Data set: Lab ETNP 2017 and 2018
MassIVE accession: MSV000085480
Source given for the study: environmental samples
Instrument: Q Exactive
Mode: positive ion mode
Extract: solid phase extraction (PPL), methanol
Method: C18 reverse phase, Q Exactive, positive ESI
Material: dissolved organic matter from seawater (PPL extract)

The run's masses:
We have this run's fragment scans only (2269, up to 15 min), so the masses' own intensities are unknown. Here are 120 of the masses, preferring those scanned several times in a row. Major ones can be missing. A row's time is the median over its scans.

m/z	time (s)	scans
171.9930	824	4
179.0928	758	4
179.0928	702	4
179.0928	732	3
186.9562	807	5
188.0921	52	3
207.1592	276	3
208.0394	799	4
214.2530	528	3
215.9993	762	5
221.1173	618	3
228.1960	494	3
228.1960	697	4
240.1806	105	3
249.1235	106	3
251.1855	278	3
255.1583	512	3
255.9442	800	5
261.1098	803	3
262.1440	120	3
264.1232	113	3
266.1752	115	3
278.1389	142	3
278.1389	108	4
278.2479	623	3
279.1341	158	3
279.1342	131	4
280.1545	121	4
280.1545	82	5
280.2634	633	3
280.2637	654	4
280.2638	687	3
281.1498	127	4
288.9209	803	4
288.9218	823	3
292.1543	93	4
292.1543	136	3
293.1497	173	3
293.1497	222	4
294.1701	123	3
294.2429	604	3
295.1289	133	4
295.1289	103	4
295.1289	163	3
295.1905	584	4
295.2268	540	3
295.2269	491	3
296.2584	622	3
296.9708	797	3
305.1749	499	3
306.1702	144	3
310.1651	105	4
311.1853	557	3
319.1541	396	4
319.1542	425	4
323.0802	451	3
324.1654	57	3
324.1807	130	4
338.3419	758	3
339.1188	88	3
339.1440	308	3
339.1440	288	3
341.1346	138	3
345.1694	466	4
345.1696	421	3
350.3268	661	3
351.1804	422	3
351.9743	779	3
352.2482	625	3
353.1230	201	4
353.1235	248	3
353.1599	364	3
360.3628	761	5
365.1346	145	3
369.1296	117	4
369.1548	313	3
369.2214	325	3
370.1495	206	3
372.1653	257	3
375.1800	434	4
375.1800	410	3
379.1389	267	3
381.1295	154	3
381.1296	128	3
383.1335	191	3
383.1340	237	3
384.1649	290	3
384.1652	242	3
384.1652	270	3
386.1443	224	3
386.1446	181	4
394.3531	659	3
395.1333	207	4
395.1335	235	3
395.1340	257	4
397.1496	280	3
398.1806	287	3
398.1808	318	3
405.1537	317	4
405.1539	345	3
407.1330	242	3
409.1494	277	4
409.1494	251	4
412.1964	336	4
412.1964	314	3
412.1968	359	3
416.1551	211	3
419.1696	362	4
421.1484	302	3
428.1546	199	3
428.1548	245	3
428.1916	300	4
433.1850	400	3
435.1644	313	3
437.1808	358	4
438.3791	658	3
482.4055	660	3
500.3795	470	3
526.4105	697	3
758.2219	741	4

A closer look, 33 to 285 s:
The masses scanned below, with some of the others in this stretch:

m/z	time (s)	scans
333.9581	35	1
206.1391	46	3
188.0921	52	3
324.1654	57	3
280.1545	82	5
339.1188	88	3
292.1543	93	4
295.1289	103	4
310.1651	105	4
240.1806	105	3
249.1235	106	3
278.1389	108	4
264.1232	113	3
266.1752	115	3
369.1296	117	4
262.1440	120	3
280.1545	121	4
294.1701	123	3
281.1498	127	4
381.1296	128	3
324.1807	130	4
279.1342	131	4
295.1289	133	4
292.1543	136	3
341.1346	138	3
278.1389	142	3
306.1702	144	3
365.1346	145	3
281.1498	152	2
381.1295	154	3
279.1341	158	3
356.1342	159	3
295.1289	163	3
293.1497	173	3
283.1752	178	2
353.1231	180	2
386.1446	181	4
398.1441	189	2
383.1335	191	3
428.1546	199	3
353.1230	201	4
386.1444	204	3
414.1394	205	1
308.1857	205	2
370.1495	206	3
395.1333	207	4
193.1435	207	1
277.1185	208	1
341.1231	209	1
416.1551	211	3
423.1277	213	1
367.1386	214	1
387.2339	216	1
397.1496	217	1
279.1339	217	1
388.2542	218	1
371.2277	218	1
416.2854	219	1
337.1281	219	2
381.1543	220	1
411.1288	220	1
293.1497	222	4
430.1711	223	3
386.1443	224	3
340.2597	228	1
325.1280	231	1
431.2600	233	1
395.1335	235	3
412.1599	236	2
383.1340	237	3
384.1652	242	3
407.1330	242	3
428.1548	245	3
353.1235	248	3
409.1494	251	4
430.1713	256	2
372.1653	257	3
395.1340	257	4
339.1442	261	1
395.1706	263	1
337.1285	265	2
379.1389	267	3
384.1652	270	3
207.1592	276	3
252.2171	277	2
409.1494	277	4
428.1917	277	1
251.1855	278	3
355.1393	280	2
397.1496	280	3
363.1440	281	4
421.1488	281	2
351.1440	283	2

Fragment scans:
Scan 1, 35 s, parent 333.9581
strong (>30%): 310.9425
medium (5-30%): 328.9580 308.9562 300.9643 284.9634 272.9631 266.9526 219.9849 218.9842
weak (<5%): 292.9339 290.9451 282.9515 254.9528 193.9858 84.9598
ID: Likely inorganic or metal-containing ion. Confidence 0.65.

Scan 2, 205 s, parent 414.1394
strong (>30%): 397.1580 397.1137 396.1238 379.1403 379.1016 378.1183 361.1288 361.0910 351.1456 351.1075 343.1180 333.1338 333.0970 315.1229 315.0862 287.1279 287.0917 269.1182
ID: The ion is C18H24NO10+. Confidence 0.98.
Peak assignments: 269.1182 = C17H17O3+; 287.0917 = C16H15O5+; 287.1279 = C17H19O4+; 315.0862 = C17H15O6+; 333.0970 = C17H17O7+; 351.1075 = C17H19O8+ (CH5NO2 lost); 361.0910 = C18H17O8+ (2 H2O + NH3 lost); 378.1183 = C18H20NO8+ (2 H2O lost); 379.1016 = C18H19O9+ (H2O + NH3 lost); 397.1137 = C18H21O10+ (NH3 lost)

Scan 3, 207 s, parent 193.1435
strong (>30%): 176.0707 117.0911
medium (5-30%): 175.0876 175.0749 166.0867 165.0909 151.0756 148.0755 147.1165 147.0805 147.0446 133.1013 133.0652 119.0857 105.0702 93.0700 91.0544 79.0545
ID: C9H21O4+; most likely C9H20O4 as [M+H]+. No structure assigned.

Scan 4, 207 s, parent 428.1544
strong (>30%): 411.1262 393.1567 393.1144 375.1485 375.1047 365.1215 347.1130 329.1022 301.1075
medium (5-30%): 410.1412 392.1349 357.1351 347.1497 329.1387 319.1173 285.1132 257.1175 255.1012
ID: C19H26NO10+; most likely C19H22O10 as [M+NH4]+. No structure assigned. Confidence 0.88.
Peak assignments: 255.1012 = C16H15O3+; 257.1175 = C16H17O3+; 285.1132 = C17H17O4+; 301.1075 = C17H17O5+; 319.1173 = C17H19O6+; 329.1022 = C18H17O6+; 347.1130 = C18H19O7+; 392.1349 = C19H22NO8+ (2 H2O lost)

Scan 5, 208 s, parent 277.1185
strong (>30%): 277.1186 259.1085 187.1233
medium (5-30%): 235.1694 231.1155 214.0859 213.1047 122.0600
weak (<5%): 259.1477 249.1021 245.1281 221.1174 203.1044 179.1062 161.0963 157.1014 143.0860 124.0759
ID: C14H17N2O4+; most likely C14H16N2O4 as [M+H]+. No structure assigned. Confidence 0.70.
Peak assignments: 122.0600 = C7H8NO+; 124.0759 = C7H10NO+; 143.0860 = C11H11+; 157.1014 = C12H13+; 161.0963 = C11H13O+; 179.1062 = C11H15O2+ (C3H2N2O2 lost); 187.1233 = C12H15N2+ (C2H2O4 lost); 214.0859 = C13H12NO2+ (CH5NO2 lost); 221.1174 = C13H17O3+ (CN2O lost); 259.1085 = C14H15N2O3+ (H2O lost); 277.1186 = C14H17N2O4+ (precursor)

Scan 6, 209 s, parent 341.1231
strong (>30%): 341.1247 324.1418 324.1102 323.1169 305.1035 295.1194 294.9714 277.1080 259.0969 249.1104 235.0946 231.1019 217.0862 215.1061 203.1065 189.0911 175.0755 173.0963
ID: C16H21O8+; most likely C16H20O8 as [M+H]+. No structure assigned. Confidence 0.81.
Peak assignments: 173.0963 = C12H13O+; 175.0755 = C11H11O2+; 189.0911 = C12H13O2+; 203.1065 = C13H15O2+; 215.1061 = C14H15O2+; 217.0862 = C13H13O3+; 231.1019 = C14H15O3+; 259.0969 = C15H15O4+; 277.1080 = C15H17O5+ (CH2O2 + H2O lost); 341.1247 = C16H21O8+ (precursor)

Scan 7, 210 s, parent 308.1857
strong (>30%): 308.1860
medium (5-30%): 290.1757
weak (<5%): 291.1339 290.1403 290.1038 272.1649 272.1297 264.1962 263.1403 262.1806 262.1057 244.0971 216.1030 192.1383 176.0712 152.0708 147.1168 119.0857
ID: Best ion formula, uncertain: C17H26NO4+. Confidence 0.56.
Peak assignments: 119.0857 = C9H11+; 147.1168 = C11H15+; 152.0708 = C8H10NO2+; 176.0712 = C10H10NO2+; 192.1383 = C12H18NO+; 262.1806 = C16H24NO2+ (CH2O2 lost); 264.1962 = C16H26NO2+ (CO2 lost); 272.1649 = C17H22NO2+ (2 H2O lost); 290.1757 = C17H24NO3+ (H2O lost); 308.1860 = C17H26NO4+ (precursor)

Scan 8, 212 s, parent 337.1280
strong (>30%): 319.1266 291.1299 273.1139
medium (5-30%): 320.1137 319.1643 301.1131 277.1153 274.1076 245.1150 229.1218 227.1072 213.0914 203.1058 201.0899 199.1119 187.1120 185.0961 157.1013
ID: By mass alone: 157.1013 C12H13+.

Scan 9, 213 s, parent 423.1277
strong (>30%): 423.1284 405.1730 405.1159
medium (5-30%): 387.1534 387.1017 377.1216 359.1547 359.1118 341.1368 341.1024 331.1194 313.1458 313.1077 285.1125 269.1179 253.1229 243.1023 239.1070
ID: Best ion formula, uncertain: C20H23O10+. Confidence 0.79.
Peak assignments: 239.1070 = C16H15O2+; 243.1023 = C15H15O3+; 253.1229 = C17H17O2+; 269.1179 = C17H17O3+; 285.1125 = C17H17O4+; 313.1077 = C18H17O5+; 341.1024 = C19H17O6+; 359.1118 = C19H19O7+ (CH2O2 + H2O lost); 423.1284 = C20H23O10+ (precursor)

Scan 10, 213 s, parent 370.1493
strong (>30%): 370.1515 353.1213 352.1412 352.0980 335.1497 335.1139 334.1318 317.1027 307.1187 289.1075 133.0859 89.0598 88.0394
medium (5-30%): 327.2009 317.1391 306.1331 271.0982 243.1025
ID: The ion is C17H24NO8+.

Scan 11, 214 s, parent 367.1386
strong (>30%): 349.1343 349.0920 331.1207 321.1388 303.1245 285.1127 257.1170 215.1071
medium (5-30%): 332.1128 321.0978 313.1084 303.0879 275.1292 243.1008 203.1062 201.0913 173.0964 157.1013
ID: Neutral losses: C2H6O to 321.0978. By mass alone: 157.1013 C12H13+.

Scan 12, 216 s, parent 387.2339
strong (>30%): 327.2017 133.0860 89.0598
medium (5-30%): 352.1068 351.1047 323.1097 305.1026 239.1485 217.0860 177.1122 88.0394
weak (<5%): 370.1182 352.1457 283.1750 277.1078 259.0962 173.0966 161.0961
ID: C15H35N2O9+; most likely C15H31NO9 as [M+NH4]+. No structure assigned. Confidence 0.83.
Ranked candidates for C15H31NO9 [M+NH4]+: NC(=O)OCCOCCOCCOCCOCCOCCOCCO (in silico) 20%; other 80%
Peak assignments: 88.0394 = C3H6NO2+; 89.0598 = C4H9O2+; 133.0860 = C6H13O3+; 161.0961 = C11H13O+; 173.0966 = C12H13O+; 177.1122 = C8H17O4+; 239.1485 = C10H23O6+; 283.1750 = C12H27O7+; 327.2017 = C14H31O8+ (CH4N2O lost)

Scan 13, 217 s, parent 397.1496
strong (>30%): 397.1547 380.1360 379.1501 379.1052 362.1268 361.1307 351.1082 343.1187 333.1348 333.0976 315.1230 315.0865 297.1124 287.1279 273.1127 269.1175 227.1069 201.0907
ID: C19H25O9+; most likely C19H24O9 as [M+H]+. No structure assigned. Confidence 0.97.
Peak assignments: 201.0907 = C13H13O2+; 227.1069 = C15H15O2+; 269.1175 = C17H17O3+; 273.1127 = C16H17O4+; 287.1279 = C17H19O4+; 297.1124 = C18H17O4+; 315.0865 = C17H15O6+; 315.1230 = C18H19O5+; 333.0976 = C17H17O7+; 343.1187 = C19H19O6+ (3 H2O lost); 351.1082 = C17H19O8+ (C2H6O lost)

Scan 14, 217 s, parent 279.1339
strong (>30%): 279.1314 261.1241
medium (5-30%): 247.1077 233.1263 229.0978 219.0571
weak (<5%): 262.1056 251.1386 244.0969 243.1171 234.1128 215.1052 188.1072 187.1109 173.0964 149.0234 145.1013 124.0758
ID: Neutral losses: H2O to 261.1241, CH4O to 247.1077. By mass alone: 145.1013 C11H13+, 124.0758 C7H10NO+.

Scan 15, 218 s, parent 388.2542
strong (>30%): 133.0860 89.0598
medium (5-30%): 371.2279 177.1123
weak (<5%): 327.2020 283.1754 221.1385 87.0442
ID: [M+NH4]+ of C16H34O9: Octaethylene glycol, OCCOCCOCCOCCOCCOCCOCCOCCO. Confidence 0.91.
Ranked candidates for C16H34O9 [M+NH4]+: Octaethylene glycol, OCCOCCOCCOCCOCCOCCOCCOCCO 91%; other 9%
Peak assignments: 87.0442 = C4H7O2+; 89.0598 = C4H9O2+ from *CCOCCO; 133.0860 = C6H13O3+ from *CCOCCOCCO; 177.1123 = C8H17O4+ from *CCOCCOCCOCCO; 371.2279 = C16H35O9+ (NH3 lost)

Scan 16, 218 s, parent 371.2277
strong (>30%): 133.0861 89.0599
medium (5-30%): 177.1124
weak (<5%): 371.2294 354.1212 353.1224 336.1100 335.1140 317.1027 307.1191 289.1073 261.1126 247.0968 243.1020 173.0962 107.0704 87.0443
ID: Comes out with scan 15, and together they fit one molecule, C16H34O9, as [M+NH4]+ there and [M+H]+ here. Tentatively Octaethylene glycol, OCCOCCOCCOCCOCCOCCOCCOCCO (C16H34O9, [M+H]+). Confidence 0.64.
Ranked candidates for C16H34O9 [M+H]+: Octaethylene glycol, OCCOCCOCCOCCOCCOCCOCCOCCO 64%; other 36%
Peak assignments: 87.0443 = C4H7O2+; 89.0599 = C4H9O2+; 133.0861 = C6H13O3+; 177.1124 = C8H17O4+; 371.2294 = C16H35O9+ (precursor)

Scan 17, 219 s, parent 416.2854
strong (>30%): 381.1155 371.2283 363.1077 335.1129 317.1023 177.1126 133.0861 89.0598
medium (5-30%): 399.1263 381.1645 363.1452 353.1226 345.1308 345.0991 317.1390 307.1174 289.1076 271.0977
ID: C18H42NO9+; most likely C18H38O9 as [M+NH4]+. No structure assigned. Some main peaks are unassigned, so the spectrum may be mixed.

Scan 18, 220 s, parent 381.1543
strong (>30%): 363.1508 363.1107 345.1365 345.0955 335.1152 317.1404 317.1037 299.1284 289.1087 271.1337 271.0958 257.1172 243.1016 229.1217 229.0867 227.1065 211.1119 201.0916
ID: Neutral losses: C6H12O6 to 201.0916.

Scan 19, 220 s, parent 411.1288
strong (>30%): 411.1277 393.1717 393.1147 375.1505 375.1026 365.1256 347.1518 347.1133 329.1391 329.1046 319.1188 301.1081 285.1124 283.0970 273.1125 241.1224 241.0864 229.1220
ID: C19H23O10+; most likely C19H22O10 as [M+H]+. No structure assigned. Confidence 0.85.
Peak assignments: 229.1220 = C15H17O2+; 241.0864 = C15H13O3+; 241.1224 = C16H17O2+; 273.1125 = C16H17O4+; 283.0970 = C17H15O4+; 285.1124 = C17H17O4+; 301.1081 = C17H17O5+; 319.1188 = C17H19O6+ (C2H4O4 lost); 347.1133 = C18H19O7+ (CH2O2 + H2O lost); 411.1277 = C19H23O10+ (precursor)

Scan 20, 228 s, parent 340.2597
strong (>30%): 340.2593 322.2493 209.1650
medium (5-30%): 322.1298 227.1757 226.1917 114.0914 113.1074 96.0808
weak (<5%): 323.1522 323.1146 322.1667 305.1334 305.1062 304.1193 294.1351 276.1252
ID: Tentatively O=C1CCCCCNC(=O)CCCCCNC(=O)CCCCCN1 (C18H33N3O3, [M+H]+). Confidence 0.69.
Ranked candidates: O=C1CCCCCNC(=O)CCCCCNC(=O)CCCCCN1 as [M+H]+ 69%; 6-[6-(6-aminohexanoylamino)hexanoylamino]hexanoic acid, NCCCCCC(=O)NCCCCCC(=O)NCCCCCC(=O)O as [M+H-H2O]+ 3%; other 28%
Peak assignments: 96.0808 = C6H10N+; 113.1074 = C6H13N2+; 114.0914 = C6H12NO+; 209.1650 = C12H21N2O+; 226.1917 = C12H24N3O+; 227.1757 = C12H23N2O2+; 322.2493 = C18H32N3O2+ (H2O lost); 340.2593 = C18H34N3O3+ (precursor)

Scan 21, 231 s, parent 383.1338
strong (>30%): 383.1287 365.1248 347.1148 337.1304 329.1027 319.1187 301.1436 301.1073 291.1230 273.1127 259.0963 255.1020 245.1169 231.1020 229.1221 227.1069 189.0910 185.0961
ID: Neutral losses: 3 H2O to 329.1027, CH2O2 + H2O to 319.1187.

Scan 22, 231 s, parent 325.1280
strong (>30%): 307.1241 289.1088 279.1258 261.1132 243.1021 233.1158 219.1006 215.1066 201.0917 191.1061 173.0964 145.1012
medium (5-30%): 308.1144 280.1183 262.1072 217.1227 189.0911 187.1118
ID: By mass alone: 145.1012 C11H13+.

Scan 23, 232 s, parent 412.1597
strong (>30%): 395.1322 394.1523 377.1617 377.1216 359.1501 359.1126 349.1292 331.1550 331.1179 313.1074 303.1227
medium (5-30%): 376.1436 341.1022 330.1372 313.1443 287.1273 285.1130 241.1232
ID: C19H26NO9+; most likely C19H22O9 as [M+NH4]+. No structure assigned. Confidence 0.89.
Peak assignments: 241.1232 = C16H17O2+; 285.1130 = C17H17O4+; 287.1273 = C17H19O4+; 303.1227 = C17H19O5+; 313.1074 = C18H17O5+; 331.1179 = C18H19O6+; 341.1022 = C19H17O6+; 349.1292 = C18H21O7+ (CH5NO2 lost); 359.1126 = C19H19O7+ (2 H2O + NH3 lost)

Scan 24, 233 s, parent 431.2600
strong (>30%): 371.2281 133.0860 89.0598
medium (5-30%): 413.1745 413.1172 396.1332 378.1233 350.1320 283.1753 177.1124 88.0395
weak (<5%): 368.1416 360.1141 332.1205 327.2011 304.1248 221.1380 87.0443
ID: C17H39N2O10+; most likely C17H35NO10 as [M+NH4]+. No structure assigned. Confidence 0.79.
Ranked candidates for C17H35NO10 [M+NH4]+: NC(=O)OCCOCCOCCOCCOCCOCCOCCOCCO (in silico) 22%; other 78%
Peak assignments: 88.0395 = C3H6NO2+; 89.0598 = C4H9O2+; 133.0860 = C6H13O3+; 177.1124 = C8H17O4+; 221.1380 = C10H21O5+; 283.1753 = C12H27O7+; 327.2011 = C14H31O8+; 371.2281 = C16H35O9+ (CH4N2O lost)

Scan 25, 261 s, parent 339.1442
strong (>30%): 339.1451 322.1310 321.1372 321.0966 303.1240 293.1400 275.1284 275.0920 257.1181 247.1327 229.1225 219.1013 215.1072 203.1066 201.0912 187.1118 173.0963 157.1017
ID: C17H23O7+; most likely C17H22O7 as [M+H]+. No structure assigned. Confidence 0.96.
Peak assignments: 157.1017 = C12H13+; 173.0963 = C12H13O+; 187.1118 = C13H15O+; 201.0912 = C13H13O2+; 203.1066 = C13H15O2+; 215.1072 = C14H15O2+; 219.1013 = C13H15O3+; 229.1225 = C15H17O2+; 247.1327 = C15H19O3+ (C2H4O4 lost); 257.1181 = C16H17O3+; 275.0920 = C15H15O5+; 275.1284 = C16H19O4+ (CH2O2 + H2O lost); 339.1451 = C17H23O7+ (precursor)

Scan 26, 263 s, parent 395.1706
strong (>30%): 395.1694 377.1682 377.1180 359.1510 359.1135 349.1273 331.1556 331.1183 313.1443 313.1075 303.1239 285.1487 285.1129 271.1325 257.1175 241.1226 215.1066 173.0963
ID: C20H27O8+; most likely C20H26O8 as [M+H]+. No structure assigned. Confidence 0.82.
Peak assignments: 173.0963 = C12H13O+; 215.1066 = C14H15O2+; 241.1226 = C16H17O2+; 257.1175 = C16H17O3+; 271.1325 = C17H19O3+; 285.1129 = C17H17O4+; 285.1487 = C18H21O3+; 303.1239 = C17H19O5+ (C3H8O3 lost); 313.1075 = C18H17O5+; 313.1443 = C19H21O4+; 331.1183 = C18H19O6+; 395.1694 = C20H27O8+ (precursor)

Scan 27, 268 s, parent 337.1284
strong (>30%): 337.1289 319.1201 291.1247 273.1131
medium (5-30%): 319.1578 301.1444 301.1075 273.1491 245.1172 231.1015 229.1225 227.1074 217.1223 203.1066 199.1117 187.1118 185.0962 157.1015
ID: The ion is C17H21O7+. Confidence 0.98.
Peak assignments: 157.1015 = C12H13+; 185.0962 = C13H13O+; 187.1118 = C13H15O+; 199.1117 = C14H15O+; 203.1066 = C13H15O2+; 217.1223 = C14H17O2+; 227.1074 = C15H15O2+; 229.1225 = C15H17O2+; 231.1015 = C14H15O3+; 245.1172 = C15H17O3+ (C2H4O4 lost); 273.1131 = C16H17O4+ (CH2O2 + H2O lost); 301.1075 = C17H17O5+ (2 H2O lost); 337.1289 = C17H21O7+ (precursor)

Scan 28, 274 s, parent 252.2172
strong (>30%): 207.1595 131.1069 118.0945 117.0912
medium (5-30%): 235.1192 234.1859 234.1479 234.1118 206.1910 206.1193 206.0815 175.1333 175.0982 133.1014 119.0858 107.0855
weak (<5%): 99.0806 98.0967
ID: Best ion formula, uncertain: C12H30NO4+. Confidence 0.59.
Peak assignments: 99.0806 = C6H11O+; 107.0855 = C8H11+; 117.0912 = C6H13O2+; 119.0858 = C9H11+; 131.1069 = C7H15O2+; 133.1014 = C10H13+; 175.1333 = C9H19O3+; 207.1595 = C10H23O4+ (C2H7N lost)

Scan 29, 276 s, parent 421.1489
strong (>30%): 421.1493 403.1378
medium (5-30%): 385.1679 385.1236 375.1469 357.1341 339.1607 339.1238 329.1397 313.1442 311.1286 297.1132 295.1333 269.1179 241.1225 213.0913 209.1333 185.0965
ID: Best ion formula, uncertain: C21H25O9+. This scan alone may not settle the call. Confidence 0.89.
Peak assignments: 185.0965 = C13H13O+; 209.1333 = C16H17+; 213.0913 = C14H13O2+; 241.1225 = C16H17O2+; 269.1179 = C17H17O3+; 295.1333 = C19H19O3+; 297.1132 = C18H17O4+; 311.1286 = C19H19O4+; 313.1442 = C19H21O4+; 339.1238 = C20H19O5+; 357.1341 = C20H21O6+ (CH2O2 + H2O lost); 403.1378 = C21H23O8+ (H2O lost); 421.1493 = C21H25O9+ (precursor)

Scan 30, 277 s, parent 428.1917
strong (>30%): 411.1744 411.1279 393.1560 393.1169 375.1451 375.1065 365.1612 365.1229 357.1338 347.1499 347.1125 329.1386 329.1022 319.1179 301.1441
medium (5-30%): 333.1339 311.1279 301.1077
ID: C20H30NO9+; most likely C20H26O9 as [M+NH4]+. No structure assigned. Confidence 0.98.
Peak assignments: 301.1077 = C17H17O5+; 301.1441 = C18H21O4+; 311.1279 = C19H19O4+; 319.1179 = C17H19O6+; 329.1022 = C18H17O6+; 329.1386 = C19H21O5+; 333.1339 = C18H21O6+; 347.1125 = C18H19O7+; 347.1499 = C19H23O6+; 357.1338 = C20H21O6+; 365.1229 = C18H21O8+; 375.1451 = C20H23O7+ (2 H2O + NH3 lost)

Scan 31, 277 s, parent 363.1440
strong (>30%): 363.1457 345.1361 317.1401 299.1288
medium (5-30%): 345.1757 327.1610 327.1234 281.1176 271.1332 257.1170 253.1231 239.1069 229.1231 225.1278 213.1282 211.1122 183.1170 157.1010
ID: C19H23O7+; most likely C19H22O7 as [M+H]+. No structure assigned. Confidence 0.87.
Peak assignments: 157.1010 = C12H13+; 183.1170 = C14H15+; 211.1122 = C15H15O+; 213.1282 = C15H17O+; 225.1278 = C16H17O+; 229.1231 = C15H17O2+; 239.1069 = C16H15O2+; 253.1231 = C17H17O2+; 257.1170 = C16H17O3+; 271.1332 = C17H19O3+ (C2H4O4 lost); 281.1176 = C18H17O3+; 299.1288 = C18H19O4+ (CH2O2 + H2O lost); 327.1234 = C19H19O5+ (2 H2O lost); 363.1457 = C19H23O7+ (precursor)

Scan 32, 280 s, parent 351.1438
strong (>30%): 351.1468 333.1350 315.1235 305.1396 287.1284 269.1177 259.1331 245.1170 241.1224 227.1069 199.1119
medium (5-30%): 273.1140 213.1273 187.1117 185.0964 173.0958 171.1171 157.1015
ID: Neutral losses: 2 H2O to 315.1235, CH2O2 + H2O to 287.1284. By mass alone: 173.0958 C12H13O+, 171.1171 C13H15+, 157.1015 C12H13+.

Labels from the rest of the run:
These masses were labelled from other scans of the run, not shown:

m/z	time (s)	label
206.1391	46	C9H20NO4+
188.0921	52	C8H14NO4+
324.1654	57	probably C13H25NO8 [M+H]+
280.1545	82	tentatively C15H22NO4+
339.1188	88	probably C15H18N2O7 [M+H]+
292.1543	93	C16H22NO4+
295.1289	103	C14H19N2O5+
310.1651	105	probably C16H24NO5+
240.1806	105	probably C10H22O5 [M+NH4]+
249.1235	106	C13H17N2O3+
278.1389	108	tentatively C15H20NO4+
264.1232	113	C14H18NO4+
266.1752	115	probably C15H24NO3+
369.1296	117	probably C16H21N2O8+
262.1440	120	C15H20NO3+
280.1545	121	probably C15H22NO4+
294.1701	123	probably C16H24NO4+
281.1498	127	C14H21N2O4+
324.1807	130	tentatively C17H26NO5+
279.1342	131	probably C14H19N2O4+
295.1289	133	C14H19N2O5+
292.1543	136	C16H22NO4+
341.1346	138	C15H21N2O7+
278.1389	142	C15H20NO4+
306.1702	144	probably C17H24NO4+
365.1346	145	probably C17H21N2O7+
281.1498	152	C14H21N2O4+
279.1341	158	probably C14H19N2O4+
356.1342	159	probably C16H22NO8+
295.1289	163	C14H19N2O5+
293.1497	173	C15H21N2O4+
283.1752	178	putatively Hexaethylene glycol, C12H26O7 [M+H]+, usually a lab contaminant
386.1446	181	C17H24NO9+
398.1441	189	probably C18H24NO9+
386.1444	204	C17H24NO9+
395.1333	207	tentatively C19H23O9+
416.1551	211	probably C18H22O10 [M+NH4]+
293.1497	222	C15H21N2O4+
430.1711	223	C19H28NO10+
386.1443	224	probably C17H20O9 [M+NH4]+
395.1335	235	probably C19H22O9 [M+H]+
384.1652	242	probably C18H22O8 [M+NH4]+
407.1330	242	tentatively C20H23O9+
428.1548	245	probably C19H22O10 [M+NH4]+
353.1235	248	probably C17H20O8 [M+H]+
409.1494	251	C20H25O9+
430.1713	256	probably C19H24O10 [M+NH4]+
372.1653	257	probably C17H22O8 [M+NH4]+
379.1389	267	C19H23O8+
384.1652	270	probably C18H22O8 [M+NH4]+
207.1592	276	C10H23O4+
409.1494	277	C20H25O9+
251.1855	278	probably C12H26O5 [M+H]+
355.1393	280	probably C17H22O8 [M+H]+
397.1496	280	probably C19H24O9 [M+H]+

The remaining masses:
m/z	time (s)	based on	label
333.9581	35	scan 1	probably an inorganic or metal-containing ion
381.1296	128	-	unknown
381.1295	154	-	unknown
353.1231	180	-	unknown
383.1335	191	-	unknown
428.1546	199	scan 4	probably C19H22O10 [M+NH4]+
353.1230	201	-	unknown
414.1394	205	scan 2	C18H24NO10+
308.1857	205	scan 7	tentatively C17H26NO4+
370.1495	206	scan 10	probably C17H24NO8+
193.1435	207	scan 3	probably C9H20O4 [M+H]+
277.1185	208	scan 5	probably C14H16N2O4 [M+H]+
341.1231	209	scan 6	probably C16H20O8 [M+H]+
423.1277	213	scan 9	tentatively C20H23O10+
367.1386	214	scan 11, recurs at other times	unknown (perhaps background, or a peak's tail)
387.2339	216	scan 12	probably C15H31NO9 [M+NH4]+
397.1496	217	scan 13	probably C19H24O9 [M+H]+
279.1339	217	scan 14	unknown
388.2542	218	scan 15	Octaethylene glycol, C16H34O9 [M+NH4]+, usually a lab contaminant
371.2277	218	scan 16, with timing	probably [M+H]+ of the molecule that gives 388.2542 (Octaethylene glycol), usually a lab contaminant
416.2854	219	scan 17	probably C18H38O9 [M+NH4]+ (the spectrum may be mixed), in a PEG-type series, so probably a contaminant
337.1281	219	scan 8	unknown
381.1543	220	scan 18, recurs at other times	unknown (perhaps background, or a peak's tail)
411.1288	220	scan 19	probably C19H22O10 [M+H]+
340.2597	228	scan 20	tentatively O=C1CCCCCNC(=O)CCCCCNC(=O)CCCCCN1, C18H33N3O3 [M+H]+, usually a lab contaminant
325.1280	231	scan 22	unknown
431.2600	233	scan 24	probably C17H35NO10 [M+NH4]+
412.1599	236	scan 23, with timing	probably [M+NH4]+ of the molecule that gives 395.1335 (C19H22O9)
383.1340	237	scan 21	unknown
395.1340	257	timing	probably [M+H-H2O]+ of the molecule that gives 430.1713 (C19H24O10)
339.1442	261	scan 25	probably C17H22O7 [M+H]+
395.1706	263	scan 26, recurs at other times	probably C20H26O8 [M+H]+ (perhaps background, or a peak's tail)
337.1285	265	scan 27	C17H21O7+
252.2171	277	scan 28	tentatively C12H30NO4+
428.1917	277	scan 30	probably C20H26O9 [M+NH4]+
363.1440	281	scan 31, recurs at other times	probably C19H22O7 [M+H]+ (perhaps background, or a peak's tail)
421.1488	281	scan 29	tentatively C21H25O9+
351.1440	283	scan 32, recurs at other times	unknown (perhaps background, or a peak's tail)

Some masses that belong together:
- At 218 s, 2 masses probably come from one molecule, Octaethylene glycol (C16H34O9), usually a lab contaminant: 388.2542 [M+NH4]+ and 371.2277 [M+H]+.
- At 235 s, 2 masses probably come from one molecule, C19H22O9: 395.1335 [M+H]+ and 412.1599 [M+NH4]+.
- At 256 s, 2 masses probably come from one molecule, C19H24O10: 430.1713 [M+NH4]+ and 395.1340 [M+H-H2O]+.